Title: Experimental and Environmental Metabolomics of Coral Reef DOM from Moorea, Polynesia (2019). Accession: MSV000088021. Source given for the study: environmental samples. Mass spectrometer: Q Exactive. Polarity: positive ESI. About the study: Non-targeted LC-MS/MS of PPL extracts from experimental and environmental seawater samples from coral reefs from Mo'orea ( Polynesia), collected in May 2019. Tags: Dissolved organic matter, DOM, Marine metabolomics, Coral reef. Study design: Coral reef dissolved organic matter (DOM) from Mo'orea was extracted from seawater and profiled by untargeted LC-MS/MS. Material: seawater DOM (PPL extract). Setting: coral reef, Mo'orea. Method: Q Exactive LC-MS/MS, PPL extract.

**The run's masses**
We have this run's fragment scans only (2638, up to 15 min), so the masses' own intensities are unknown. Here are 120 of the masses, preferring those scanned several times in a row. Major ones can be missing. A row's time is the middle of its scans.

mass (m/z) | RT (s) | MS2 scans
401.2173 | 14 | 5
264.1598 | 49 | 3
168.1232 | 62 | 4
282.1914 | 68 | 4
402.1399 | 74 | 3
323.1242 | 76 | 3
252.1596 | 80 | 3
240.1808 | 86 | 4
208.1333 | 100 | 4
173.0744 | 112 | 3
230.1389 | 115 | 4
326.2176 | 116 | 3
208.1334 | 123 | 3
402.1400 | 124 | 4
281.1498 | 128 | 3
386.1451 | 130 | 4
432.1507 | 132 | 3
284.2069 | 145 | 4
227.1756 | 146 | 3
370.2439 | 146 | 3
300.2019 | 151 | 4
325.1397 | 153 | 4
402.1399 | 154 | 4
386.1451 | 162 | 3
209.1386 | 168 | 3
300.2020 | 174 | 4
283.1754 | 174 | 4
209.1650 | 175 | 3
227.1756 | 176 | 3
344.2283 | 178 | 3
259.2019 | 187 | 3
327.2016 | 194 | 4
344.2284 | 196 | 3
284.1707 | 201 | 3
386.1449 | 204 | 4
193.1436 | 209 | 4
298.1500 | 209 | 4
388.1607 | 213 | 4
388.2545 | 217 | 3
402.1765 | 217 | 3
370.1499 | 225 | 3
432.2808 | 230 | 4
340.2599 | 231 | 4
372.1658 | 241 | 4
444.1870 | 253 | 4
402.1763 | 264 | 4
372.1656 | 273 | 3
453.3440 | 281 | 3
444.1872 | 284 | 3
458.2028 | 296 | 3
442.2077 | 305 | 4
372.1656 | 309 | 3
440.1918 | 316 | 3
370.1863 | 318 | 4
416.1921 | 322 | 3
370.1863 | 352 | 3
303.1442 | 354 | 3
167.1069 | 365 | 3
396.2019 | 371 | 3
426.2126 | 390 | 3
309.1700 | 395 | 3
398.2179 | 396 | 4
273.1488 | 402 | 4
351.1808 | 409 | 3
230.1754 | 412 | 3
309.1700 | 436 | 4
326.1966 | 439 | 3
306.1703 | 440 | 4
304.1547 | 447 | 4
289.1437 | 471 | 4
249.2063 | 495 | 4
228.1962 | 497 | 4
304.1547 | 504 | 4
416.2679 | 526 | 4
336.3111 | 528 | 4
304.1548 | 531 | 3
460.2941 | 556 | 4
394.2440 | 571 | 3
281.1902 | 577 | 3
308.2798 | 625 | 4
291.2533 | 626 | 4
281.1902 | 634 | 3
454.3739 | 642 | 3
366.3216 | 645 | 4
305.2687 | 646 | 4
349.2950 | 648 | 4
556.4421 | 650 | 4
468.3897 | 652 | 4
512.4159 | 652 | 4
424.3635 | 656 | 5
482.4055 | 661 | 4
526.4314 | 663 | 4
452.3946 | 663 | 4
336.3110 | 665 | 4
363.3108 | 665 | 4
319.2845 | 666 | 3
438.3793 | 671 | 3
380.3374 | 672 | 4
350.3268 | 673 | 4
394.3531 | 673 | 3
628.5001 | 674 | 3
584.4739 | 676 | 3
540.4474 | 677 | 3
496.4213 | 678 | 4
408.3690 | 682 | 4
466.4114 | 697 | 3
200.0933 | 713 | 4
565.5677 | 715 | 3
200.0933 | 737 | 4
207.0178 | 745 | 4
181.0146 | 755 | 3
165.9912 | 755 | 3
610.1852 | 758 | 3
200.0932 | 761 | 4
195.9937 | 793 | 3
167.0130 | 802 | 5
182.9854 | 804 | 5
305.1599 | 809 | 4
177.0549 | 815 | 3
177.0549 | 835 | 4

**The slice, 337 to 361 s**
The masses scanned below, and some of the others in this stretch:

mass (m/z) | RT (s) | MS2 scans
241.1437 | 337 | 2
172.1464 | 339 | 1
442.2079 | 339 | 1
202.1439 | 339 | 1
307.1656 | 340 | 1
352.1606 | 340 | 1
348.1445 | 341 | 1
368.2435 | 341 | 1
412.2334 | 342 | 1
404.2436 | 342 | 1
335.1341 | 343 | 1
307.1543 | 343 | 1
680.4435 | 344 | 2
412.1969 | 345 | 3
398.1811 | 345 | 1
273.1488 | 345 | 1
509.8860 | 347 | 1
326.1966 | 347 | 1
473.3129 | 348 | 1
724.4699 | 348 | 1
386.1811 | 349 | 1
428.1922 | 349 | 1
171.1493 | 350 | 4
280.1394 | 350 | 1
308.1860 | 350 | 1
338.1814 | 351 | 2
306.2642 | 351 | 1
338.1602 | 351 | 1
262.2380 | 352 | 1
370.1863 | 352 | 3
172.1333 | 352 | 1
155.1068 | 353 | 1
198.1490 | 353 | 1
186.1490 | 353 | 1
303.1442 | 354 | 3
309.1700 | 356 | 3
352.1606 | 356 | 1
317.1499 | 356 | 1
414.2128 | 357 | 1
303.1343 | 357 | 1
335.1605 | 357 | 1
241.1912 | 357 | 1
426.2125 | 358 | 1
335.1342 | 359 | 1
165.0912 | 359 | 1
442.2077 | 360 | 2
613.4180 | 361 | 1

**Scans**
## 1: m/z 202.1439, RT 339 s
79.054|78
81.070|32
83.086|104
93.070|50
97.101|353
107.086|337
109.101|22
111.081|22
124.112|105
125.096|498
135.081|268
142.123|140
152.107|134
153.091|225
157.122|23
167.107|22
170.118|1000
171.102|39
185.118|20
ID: Ion formula C10H20NO3+; adduct and structure open. Confidence 1.00. Likely class: Fatty Acyls.
Assigned peaks:
  79.054 C6H7+
  83.086 C6H11+
  93.070 C7H9+
  97.101 C7H13+
  107.086 C8H11+
  124.112 C8H14N+
  125.096 C8H13O+
  135.081 C9H11O+
  142.123 C8H16NO+
  152.107 C9H14NO+
  153.091 C9H13O2+
  170.118 C9H16NO2+

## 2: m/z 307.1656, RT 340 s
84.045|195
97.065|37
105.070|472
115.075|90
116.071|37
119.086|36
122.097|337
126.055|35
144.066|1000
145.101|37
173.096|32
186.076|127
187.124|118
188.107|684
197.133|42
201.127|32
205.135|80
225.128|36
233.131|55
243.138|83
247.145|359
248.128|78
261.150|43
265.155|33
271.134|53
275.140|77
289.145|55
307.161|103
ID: Likely formula C16H22N2O4 ([M+H]+, ion C16H23N2O4+). Confidence 0.94. Likely class: Carboxylic acids and derivatives.
Assigned peaks:
  84.045 C4H6NO+
  105.070 C8H9+
  115.075 C6H11O2+
  122.097 C8H12N+
  144.066 C6H10NO3+
  186.076 C8H12NO4+
  187.124 C12H15N2+
  188.107 C12H14NO+
  197.133 C15H17+
  247.145 C14H19N2O2+
  248.128 C14H18NO3+
  275.140 C15H19N2O3+
Chance of each structure for C16H22N2O4 [M+H]+:
  COC(=O)C(CCC(=O)NCCc1ccccc1)NC(C)=O (in silico) 21%
  none of these 79%

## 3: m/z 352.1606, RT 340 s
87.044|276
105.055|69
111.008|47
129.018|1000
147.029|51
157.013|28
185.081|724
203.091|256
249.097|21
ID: Tentatively CCCCOC(=O)COC(=O)C(O)(CC(=O)OC)CC(=O)OC or a related isomer (C14H22O9, [M+NH4]+). Confidence 0.51. Likely class: Carboxylic acids and derivatives.
Assigned peaks:
  87.044 C4H7O2+
  105.055 C4H9O3+
  111.008 C5H3O3+
  129.018 C5H5O4+
  147.029 C5H7O5+
  185.081 C9H13O4+
  203.091 C9H15O5+

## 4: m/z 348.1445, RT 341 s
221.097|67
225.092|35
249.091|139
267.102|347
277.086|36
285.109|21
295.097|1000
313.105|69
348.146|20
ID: Likely formula C18H18O6 ([M+NH4]+, ion C18H22NO6+). Confidence 0.98.
Assigned peaks:
  221.097 C16H13O+
  249.091 C17H13O2+
  267.102 C17H15O3+
  295.097 C18H15O4+
  348.146 C18H22NO6+ (precursor)
Chance of each structure for C18H18O6 [M+NH4]+:
  O=C(O)CCc1ccc(O)c(-c2cc(CCC(=O)O)ccc2O)c1 9%
  2,2-bis(3-hydroxyphenyl)hexanedioic acid, O=C(O)CCCC(C(=O)O)(c1cccc(O)c1)c1cccc(O)c1 4%
  O=C(O)CCc1cccc(O)c1-c1c(O)cccc1CCC(=O)O (in silico) 3%
  none of these 84%

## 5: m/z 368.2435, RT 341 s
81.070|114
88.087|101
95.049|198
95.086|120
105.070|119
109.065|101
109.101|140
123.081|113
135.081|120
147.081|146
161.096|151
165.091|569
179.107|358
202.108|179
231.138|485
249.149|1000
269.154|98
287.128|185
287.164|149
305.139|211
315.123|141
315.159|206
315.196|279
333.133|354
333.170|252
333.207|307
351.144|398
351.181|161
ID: Likely formula C20H30O5 ([M+NH4]+, ion C20H34NO5+). Confidence 0.97.
Assigned peaks:
  81.070 C6H9+
  95.049 C6H7O+
  95.086 C7H11+
  105.070 C8H9+
  109.065 C7H9O+
  109.101 C8H13+
  123.081 C8H11O+
  135.081 C9H11O+
  147.081 C10H11O+
  161.096 C11H13O+
  165.091 C10H13O2+
  179.107 C11H15O2+
  202.108 C9H16NO4+
  249.149 C15H21O3+
  269.154 C18H21O2+
  287.164 C18H23O3+
  315.196 C20H27O3+
  333.207 C20H29O4+

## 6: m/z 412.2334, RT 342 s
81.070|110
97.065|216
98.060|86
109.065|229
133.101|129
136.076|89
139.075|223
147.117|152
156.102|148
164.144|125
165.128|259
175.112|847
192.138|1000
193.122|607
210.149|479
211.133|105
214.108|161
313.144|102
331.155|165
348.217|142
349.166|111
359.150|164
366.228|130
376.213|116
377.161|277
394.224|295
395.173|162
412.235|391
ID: Tentative composition C21H34NO7+. Confidence 0.88.
Assigned peaks:
  81.070 C6H9+
  97.065 C6H9O+
  98.060 C5H8NO+
  109.065 C7H9O+
  133.101 C10H13+
  136.076 C8H10NO+
  139.075 C8H11O2+
  147.117 C11H15+
  156.102 C8H14NO2+
  164.144 C11H18N+
  165.128 C11H17O+
  175.112 C12H15O+
  192.138 C12H18NO+
  193.122 C12H17O2+
  210.149 C12H20NO2+
  211.133 C12H19O3+
  214.108 C10H16NO4+
  313.144 C19H21O4+
  331.155 C19H23O5+
  348.217 C20H30NO4+
  349.166 C19H25O6+
  366.228 C20H32NO5+
  376.213 C21H30NO5+
  394.224 C21H32NO6+
  412.235 C21H34NO7+ (precursor)

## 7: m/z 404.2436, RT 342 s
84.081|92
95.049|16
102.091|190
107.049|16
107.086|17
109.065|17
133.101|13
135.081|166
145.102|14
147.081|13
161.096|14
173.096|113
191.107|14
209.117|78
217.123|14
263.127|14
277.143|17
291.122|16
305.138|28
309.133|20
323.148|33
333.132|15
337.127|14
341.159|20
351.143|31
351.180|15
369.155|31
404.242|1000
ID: Likely formula C23H33NO5 ([M+H]+, ion C23H34NO5+). Confidence 0.90. Likely class: Benzene and substituted derivatives.
Assigned peaks:
  84.081 C5H10N+
  95.049 C6H7O+
  102.091 C5H12NO+
  107.049 C7H7O+
  107.086 C8H11+
  109.065 C7H9O+
  133.101 C10H13+
  135.081 C9H11O+
  145.102 C11H13+
  147.081 C10H11O+
  161.096 C11H13O+
  173.096 C12H13O+
  191.107 C12H15O2+
  209.117 C12H17O3+
  217.123 C14H17O2+
  263.127 C15H19O4+
  277.143 C16H21O4+
  404.242 C23H34NO5+ (precursor)
Chance of each structure for C23H33NO5 [M+H]+:
  CN(C)CC(O)COc1ccc(C(C)(C)c2ccc(OCC(O)CO)cc2)cc1 (in silico) 10%
  CCNCC(O)COc1ccc(C(C)(C)c2ccc(OCC(O)CO)cc2)cc1 (in silico) 9%
  none of these 81%

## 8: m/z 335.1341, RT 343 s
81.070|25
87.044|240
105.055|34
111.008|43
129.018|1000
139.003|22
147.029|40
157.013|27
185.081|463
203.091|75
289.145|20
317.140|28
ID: Appears at about the same time as scan 3, and the two masses fit one molecule, C14H22O9, as [M+NH4]+ there and [M+H]+ here. The ion is then C14H23O9+.
Assigned peaks:
  87.044 C4H7O2+
  111.008 C5H3O3+
  129.018 C5H5O4+
  147.029 C5H7O5+
  185.081 C9H13O4+
  203.091 C9H15O5+

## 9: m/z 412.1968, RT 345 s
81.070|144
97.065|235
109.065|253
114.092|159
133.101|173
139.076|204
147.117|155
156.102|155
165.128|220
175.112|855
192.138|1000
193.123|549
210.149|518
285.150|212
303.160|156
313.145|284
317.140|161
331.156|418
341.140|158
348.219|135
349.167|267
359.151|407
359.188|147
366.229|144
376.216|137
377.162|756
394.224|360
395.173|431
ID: Ion formula C20H30NO8+; adduct and structure open. Confidence 1.00.
Assigned peaks:
  81.070 C6H9+
  97.065 C6H9O+
  109.065 C7H9O+
  133.101 C10H13+
  139.076 C8H11O2+
  147.117 C11H15+
  156.102 C8H14NO2+
  165.128 C11H17O+
  175.112 C12H15O+
  192.138 C12H18NO+
  193.123 C12H17O2+
  210.149 C12H20NO2+
  285.150 C18H21O3+
  303.160 C18H23O4+

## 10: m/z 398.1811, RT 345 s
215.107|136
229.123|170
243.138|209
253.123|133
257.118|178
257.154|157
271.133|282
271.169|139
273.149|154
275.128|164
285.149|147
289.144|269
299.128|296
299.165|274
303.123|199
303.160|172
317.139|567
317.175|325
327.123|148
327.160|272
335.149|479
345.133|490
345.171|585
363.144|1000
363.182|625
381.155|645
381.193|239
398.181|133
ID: Likely formula C19H24O8 ([M+NH4]+, ion C19H28NO8+). Confidence 0.97.
Assigned peaks:
  215.107 C14H15O2+
  229.123 C15H17O2+
  243.138 C16H19O2+
  253.123 C17H17O2+
  257.118 C16H17O3+
  257.154 C17H21O2+
  271.133 C17H19O3+
  271.169 C18H23O2+
  273.149 C17H21O3+
  275.128 C16H19O4+
  285.149 C18H21O3+
  289.144 C17H21O4+
  299.128 C18H19O4+
  303.123 C17H19O5+
  303.160 C18H23O4+
  317.139 C18H21O5+
  327.123 C19H19O5+
  335.149 C18H23O6+
  345.133 C19H21O6+
  363.144 C19H23O7+
  381.155 C19H25O8+
  398.181 C19H28NO8+ (precursor)

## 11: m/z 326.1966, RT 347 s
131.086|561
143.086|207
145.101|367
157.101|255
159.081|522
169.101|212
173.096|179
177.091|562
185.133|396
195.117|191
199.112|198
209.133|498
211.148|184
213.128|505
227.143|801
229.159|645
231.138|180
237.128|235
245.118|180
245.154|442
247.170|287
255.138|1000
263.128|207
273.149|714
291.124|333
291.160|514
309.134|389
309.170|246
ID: Ion formula C17H28NO5+; adduct and structure open. Confidence 1.00.
Assigned peaks:
  131.086 C10H11+
  143.086 C11H11+
  145.101 C11H13+
  157.101 C12H13+
  159.081 C11H11O+
  169.101 C13H13+
  173.096 C12H13O+
  177.091 C11H13O2+
  185.133 C14H17+
  195.117 C15H15+
  199.112 C14H15O+
  209.133 C16H17+
  211.148 C16H19+
  213.128 C15H17O+
  227.143 C16H19O+
  229.159 C16H21O+
  231.138 C15H19O2+
  237.128 C17H17O+
  245.118 C15H17O3+
  245.154 C16H21O2+
  247.170 C16H23O2+
  255.138 C17H19O2+
  263.128 C15H19O4+
  273.149 C17H21O3+
  291.160 C17H23O4+
  309.170 C17H25O5+

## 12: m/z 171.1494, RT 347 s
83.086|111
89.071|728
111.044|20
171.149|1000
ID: Likely formula C9H18N2O ([M+H]+, ion C9H19N2O+). Confidence 0.93.
Assigned peaks:
  83.086 C6H11+
  89.071 C3H9N2O+
  171.149 C9H19N2O+ (precursor)
Chance of each structure for C9H18N2O [M+H]+:
  2-amino-N-cyclohexylpropanamide, CC(N)C(=O)NC1CCCCC1 8%
  2-(methylamino)-N-(1-methylcyclopentyl)acetamide, CNCC(=O)NC1(C)CCCC1 4%
  1-Cyclohexyl-3-ethylurea, CCNC(=O)NC1CCCCC1 4%
  none of these 84%

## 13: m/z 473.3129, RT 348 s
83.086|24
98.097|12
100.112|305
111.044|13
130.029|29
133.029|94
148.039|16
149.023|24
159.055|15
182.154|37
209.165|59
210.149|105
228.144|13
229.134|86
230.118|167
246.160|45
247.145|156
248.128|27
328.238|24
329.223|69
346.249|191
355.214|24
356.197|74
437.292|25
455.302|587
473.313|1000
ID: Likely formula C26H40N4O4 ([M+H]+, ion C26H41N4O4+). Confidence 0.98.
Assigned peaks:
  83.086 C6H11+
  100.112 C6H14N+
  133.029 C8H5O2+
  149.023 C8H5O3+
  182.154 C11H20NO+
  209.165 C12H21N2O+
  210.149 C12H20NO2+
  229.134 C14H17N2O+
  230.118 C14H16NO2+
  246.160 C14H20N3O+
  247.145 C14H19N2O2+
  248.128 C14H18NO3+
  328.238 C20H30N3O+
  329.223 C20H29N2O2+
  346.249 C20H32N3O2+
  355.214 C20H27N4O2+
  356.197 C20H26N3O3+
  437.292 C26H37N4O2+
  455.302 C26H39N4O3+
  473.313 C26H41N4O4+ (precursor)

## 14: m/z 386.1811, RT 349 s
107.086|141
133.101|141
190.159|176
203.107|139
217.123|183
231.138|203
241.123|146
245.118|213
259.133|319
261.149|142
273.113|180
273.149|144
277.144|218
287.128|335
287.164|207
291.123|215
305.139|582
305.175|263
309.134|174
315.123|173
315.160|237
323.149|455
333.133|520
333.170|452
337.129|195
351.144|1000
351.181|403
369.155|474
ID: Likely formula C18H24O8 ([M+NH4]+, ion C18H28NO8+). Confidence 0.96.
Assigned peaks:
  107.086 C8H11+
  133.101 C10H13+
  190.159 C13H20N+
  203.107 C13H15O2+
  217.123 C14H17O2+
  231.138 C15H19O2+
  241.123 C16H17O2+
  245.118 C15H17O3+
  259.133 C16H19O3+
  261.149 C16H21O3+
  273.113 C16H17O4+
  273.149 C17H21O3+
  277.144 C16H21O4+
  287.128 C17H19O4+
  291.123 C16H19O5+
  305.139 C17H21O5+
  309.134 C16H21O6+
  315.123 C18H19O5+
  323.149 C17H23O6+
  333.133 C18H21O6+
  337.129 C17H21O7+
  351.144 C18H23O7+
  369.155 C18H25O8+

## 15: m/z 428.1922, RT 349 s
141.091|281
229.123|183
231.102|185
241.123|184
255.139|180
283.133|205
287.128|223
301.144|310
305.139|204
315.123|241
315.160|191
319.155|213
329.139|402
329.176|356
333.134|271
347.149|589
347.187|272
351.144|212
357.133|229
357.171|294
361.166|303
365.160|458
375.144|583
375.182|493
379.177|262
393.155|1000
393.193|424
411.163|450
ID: Likely formula C20H26O9 ([M+NH4]+, ion C20H30NO9+). Confidence 0.95.
Assigned peaks:
  141.091 C8H13O2+
  229.123 C15H17O2+
  231.102 C14H15O3+
  255.139 C17H19O2+
  283.133 C18H19O3+
  287.128 C17H19O4+
  301.144 C18H21O4+
  305.139 C17H21O5+
  315.123 C18H19O5+
  315.160 C19H23O4+
  319.155 C18H23O5+
  329.139 C19H21O5+
  333.134 C18H21O6+
  347.149 C19H23O6+
  351.144 C18H23O7+
  365.160 C19H25O7+
  375.144 C20H23O7+
  393.155 C20H25O8+

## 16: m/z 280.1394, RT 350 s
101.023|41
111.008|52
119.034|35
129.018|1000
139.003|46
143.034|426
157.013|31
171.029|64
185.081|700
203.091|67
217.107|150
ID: Likely formula C11H18O7 ([M+NH4]+, ion C11H22NO7+). Confidence 1.00. Likely class: Carboxylic acids and derivatives.
Assigned peaks:
  101.023 C4H5O3+
  111.008 C5H3O3+
  129.018 C5H5O4+
  143.034 C6H7O4+
  185.081 C9H13O4+
  203.091 C9H15O5+
  217.107 C10H17O5+
Chance of each structure for C11H18O7 [M+NH4]+:
  CCCCOC(=O)CC(O)(CC(=O)OC)C(=O)O (in silico) 7%
  CCCCOC(=O)CC(O)(CC(=O)O)C(=O)OC (in silico) 6%
  none of these 87%

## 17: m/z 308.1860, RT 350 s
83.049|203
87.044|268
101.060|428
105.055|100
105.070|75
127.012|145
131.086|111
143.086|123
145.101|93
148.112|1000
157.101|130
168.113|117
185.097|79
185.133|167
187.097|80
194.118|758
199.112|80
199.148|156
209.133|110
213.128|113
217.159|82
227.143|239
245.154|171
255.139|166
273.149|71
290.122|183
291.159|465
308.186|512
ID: Likely formula C17H25NO4 ([M+H]+, ion C17H26NO4+). Confidence 0.95. Likely class: Carboxylic acids and derivatives.
Assigned peaks:
  83.049 C5H7O+
  87.044 C4H7O2+
  101.060 C5H9O2+
  105.055 C4H9O3+
  105.070 C8H9+
  131.086 C10H11+
  143.086 C11H11+
  145.101 C11H13+
  148.112 C10H14N+
  157.101 C12H13+
  185.133 C14H17+
  187.097 C9H15O4+
  194.118 C11H16NO2+
  199.112 C14H15O+
  199.148 C15H19+
  209.133 C16H17+
  213.128 C15H17O+
  217.159 C15H21O+
  227.143 C16H19O+
  245.154 C16H21O2+
  255.139 C17H19O2+
  273.149 C17H21O3+
  291.159 C17H23O4+
  308.186 C17H26NO4+ (precursor)

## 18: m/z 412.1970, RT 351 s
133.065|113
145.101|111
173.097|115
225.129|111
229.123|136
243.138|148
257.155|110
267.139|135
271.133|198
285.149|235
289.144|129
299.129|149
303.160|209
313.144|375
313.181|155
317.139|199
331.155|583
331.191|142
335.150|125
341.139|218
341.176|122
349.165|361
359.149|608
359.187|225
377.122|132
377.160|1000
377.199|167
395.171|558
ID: Likely formula C20H26O8 ([M+NH4]+, ion C20H30NO8+). Confidence 0.99.
Assigned peaks:
  133.065 C9H9O+
  145.101 C11H13+
  173.097 C12H13O+
  225.129 C16H17O+
  229.123 C15H17O2+
  243.138 C16H19O2+
  257.155 C17H21O2+
  267.139 C18H19O2+
  271.133 C17H19O3+
  285.149 C18H21O3+
  289.144 C17H21O4+
  299.129 C18H19O4+
  303.160 C18H23O4+
  313.144 C19H21O4+
  317.139 C18H21O5+
  331.155 C19H23O5+
  335.150 C18H23O6+
  341.139 C20H21O5+
  349.165 C19H25O6+
  359.149 C20H23O6+
  377.160 C20H25O7+
  395.171 C20H27O8+

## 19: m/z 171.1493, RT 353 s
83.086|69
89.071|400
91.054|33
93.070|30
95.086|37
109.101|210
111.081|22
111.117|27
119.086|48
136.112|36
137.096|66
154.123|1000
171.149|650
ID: Likely formula C9H18N2O ([M+H]+, ion C9H19N2O+). Confidence 0.73.
Assigned peaks:
  83.086 C6H11+
  89.071 C3H9N2O+
  109.101 C8H13+
  154.123 C9H16NO+
  171.149 C9H19N2O+ (precursor)
Chance of each structure for C9H18N2O [M+H]+:
  2-[1-(aminomethyl)cyclohexyl]acetamide, NCC1(CC(N)=O)CCCCC1 18%
  7-(3-aminopropyl)azepan-2-one, NCCCC1CCCCC(=O)N1 3%
  none of these 79%

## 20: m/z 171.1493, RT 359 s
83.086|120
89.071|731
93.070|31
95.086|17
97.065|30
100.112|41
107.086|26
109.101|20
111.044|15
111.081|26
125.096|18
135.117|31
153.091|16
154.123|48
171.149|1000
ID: Likely formula C9H18N2O ([M+H]+, ion C9H19N2O+). Confidence 0.97.
Assigned peaks:
  83.086 C6H11+
  89.071 C3H9N2O+
  93.070 C7H9+
  97.065 C6H9O+
  100.112 C6H14N+
  154.123 C9H16NO+
  171.149 C9H19N2O+ (precursor)
Chance of each structure for C9H18N2O [M+H]+:
  2-amino-N-cyclohexylpropanamide, CC(N)C(=O)NC1CCCCC1 9%
  3-amino-N-cyclohexylpropanamide, NCCC(=O)NC1CCCCC1 5%
  3-(cyclohexylamino)propanamide, NC(=O)CCNC1CCCCC1 4%
  none of these 82%

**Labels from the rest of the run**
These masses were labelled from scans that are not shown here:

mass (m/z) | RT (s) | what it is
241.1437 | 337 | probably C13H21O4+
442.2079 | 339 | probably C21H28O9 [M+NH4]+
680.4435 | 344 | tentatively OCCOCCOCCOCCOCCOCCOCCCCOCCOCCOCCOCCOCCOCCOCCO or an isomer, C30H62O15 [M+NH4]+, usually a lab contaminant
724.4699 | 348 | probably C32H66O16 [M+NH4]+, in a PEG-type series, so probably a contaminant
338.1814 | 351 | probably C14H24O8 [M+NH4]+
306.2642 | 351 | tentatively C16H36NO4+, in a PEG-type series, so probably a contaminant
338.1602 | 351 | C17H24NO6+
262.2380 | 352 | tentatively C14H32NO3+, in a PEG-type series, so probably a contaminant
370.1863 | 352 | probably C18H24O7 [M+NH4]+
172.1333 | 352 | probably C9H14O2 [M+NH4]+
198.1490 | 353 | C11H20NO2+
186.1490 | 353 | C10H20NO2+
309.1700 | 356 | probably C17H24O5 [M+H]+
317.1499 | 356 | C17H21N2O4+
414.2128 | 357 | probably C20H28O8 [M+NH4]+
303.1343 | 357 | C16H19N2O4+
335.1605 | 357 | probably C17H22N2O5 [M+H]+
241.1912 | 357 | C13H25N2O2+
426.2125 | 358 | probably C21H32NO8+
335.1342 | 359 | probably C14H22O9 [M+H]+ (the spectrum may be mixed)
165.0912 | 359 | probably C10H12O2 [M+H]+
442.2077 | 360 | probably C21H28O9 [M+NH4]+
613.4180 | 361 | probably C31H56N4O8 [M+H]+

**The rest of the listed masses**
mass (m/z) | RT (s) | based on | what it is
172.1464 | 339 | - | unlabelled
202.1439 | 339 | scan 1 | C10H20NO3+
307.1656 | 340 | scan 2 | probably C16H22N2O4 [M+H]+
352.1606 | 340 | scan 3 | tentatively CCCCOC(=O)COC(=O)C(O)(CC(=O)OC)CC(=O)OC or an isomer, C14H22O9 [M+NH4]+, usually a lab contaminant
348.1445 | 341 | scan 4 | probably C18H18O6 [M+NH4]+
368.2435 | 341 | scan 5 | probably C20H30O5 [M+NH4]+
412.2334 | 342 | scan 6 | tentatively C21H34NO7+
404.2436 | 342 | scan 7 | probably C23H33NO5 [M+H]+
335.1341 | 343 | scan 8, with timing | probably [M+H]+ of the molecule that gives 352.1606 (tentatively CCCCOC(=O)COC(=O)C(O)(CC(=O)OC)CC(=O)OC or an isomer), usually a lab contaminant
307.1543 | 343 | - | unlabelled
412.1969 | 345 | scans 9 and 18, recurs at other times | probably C20H26O8 [M+NH4]+ (perhaps background, or a peak's tail)
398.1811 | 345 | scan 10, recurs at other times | probably C19H24O8 [M+NH4]+ (perhaps background, or a peak's tail)
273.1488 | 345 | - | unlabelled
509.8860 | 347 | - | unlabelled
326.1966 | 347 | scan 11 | C17H28NO5+
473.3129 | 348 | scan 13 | probably C26H40N4O4 [M+H]+
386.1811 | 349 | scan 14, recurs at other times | probably C18H24O8 [M+NH4]+ (perhaps background, or a peak's tail)
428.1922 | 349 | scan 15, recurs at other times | probably C20H26O9 [M+NH4]+ (perhaps background, or a peak's tail)
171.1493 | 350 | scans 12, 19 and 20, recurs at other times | probably C9H18N2O [M+H]+ (perhaps background, or a peak's tail)
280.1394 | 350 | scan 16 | probably C11H18O7 [M+NH4]+
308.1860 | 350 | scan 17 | probably C17H25NO4 [M+H]+
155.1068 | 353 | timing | probably [M+H]+ of the molecule that gives 172.1333 (C9H14O2)
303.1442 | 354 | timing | probably [M+H-H2O]+ of the molecule that gives 338.1814 (C14H24O8)
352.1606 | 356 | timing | probably [M+NH4]+ of the molecule that gives 335.1342 (C14H22O9)

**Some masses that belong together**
- At 340 s, 2 masses probably come from one molecule, tentatively CCCCOC(=O)COC(=O)C(O)(CC(=O)OC)CC(=O)OC or an isomer (C14H22O9), usually a lab contaminant: 352.1606 [M+NH4]+ and 335.1341 [M+H]+.
- At 351 s, 2 masses probably come from one molecule, C14H24O8: 338.1814 [M+NH4]+ and 303.1442 [M+H-H2O]+.
- At 352 s, 2 masses probably come from one molecule, C9H14O2: 172.1333 [M+NH4]+ and 155.1068 [M+H]+.
- At 359 s, 2 masses probably come from one molecule, C14H22O9: 335.1342 [M+H]+ and 352.1606 [M+NH4]+.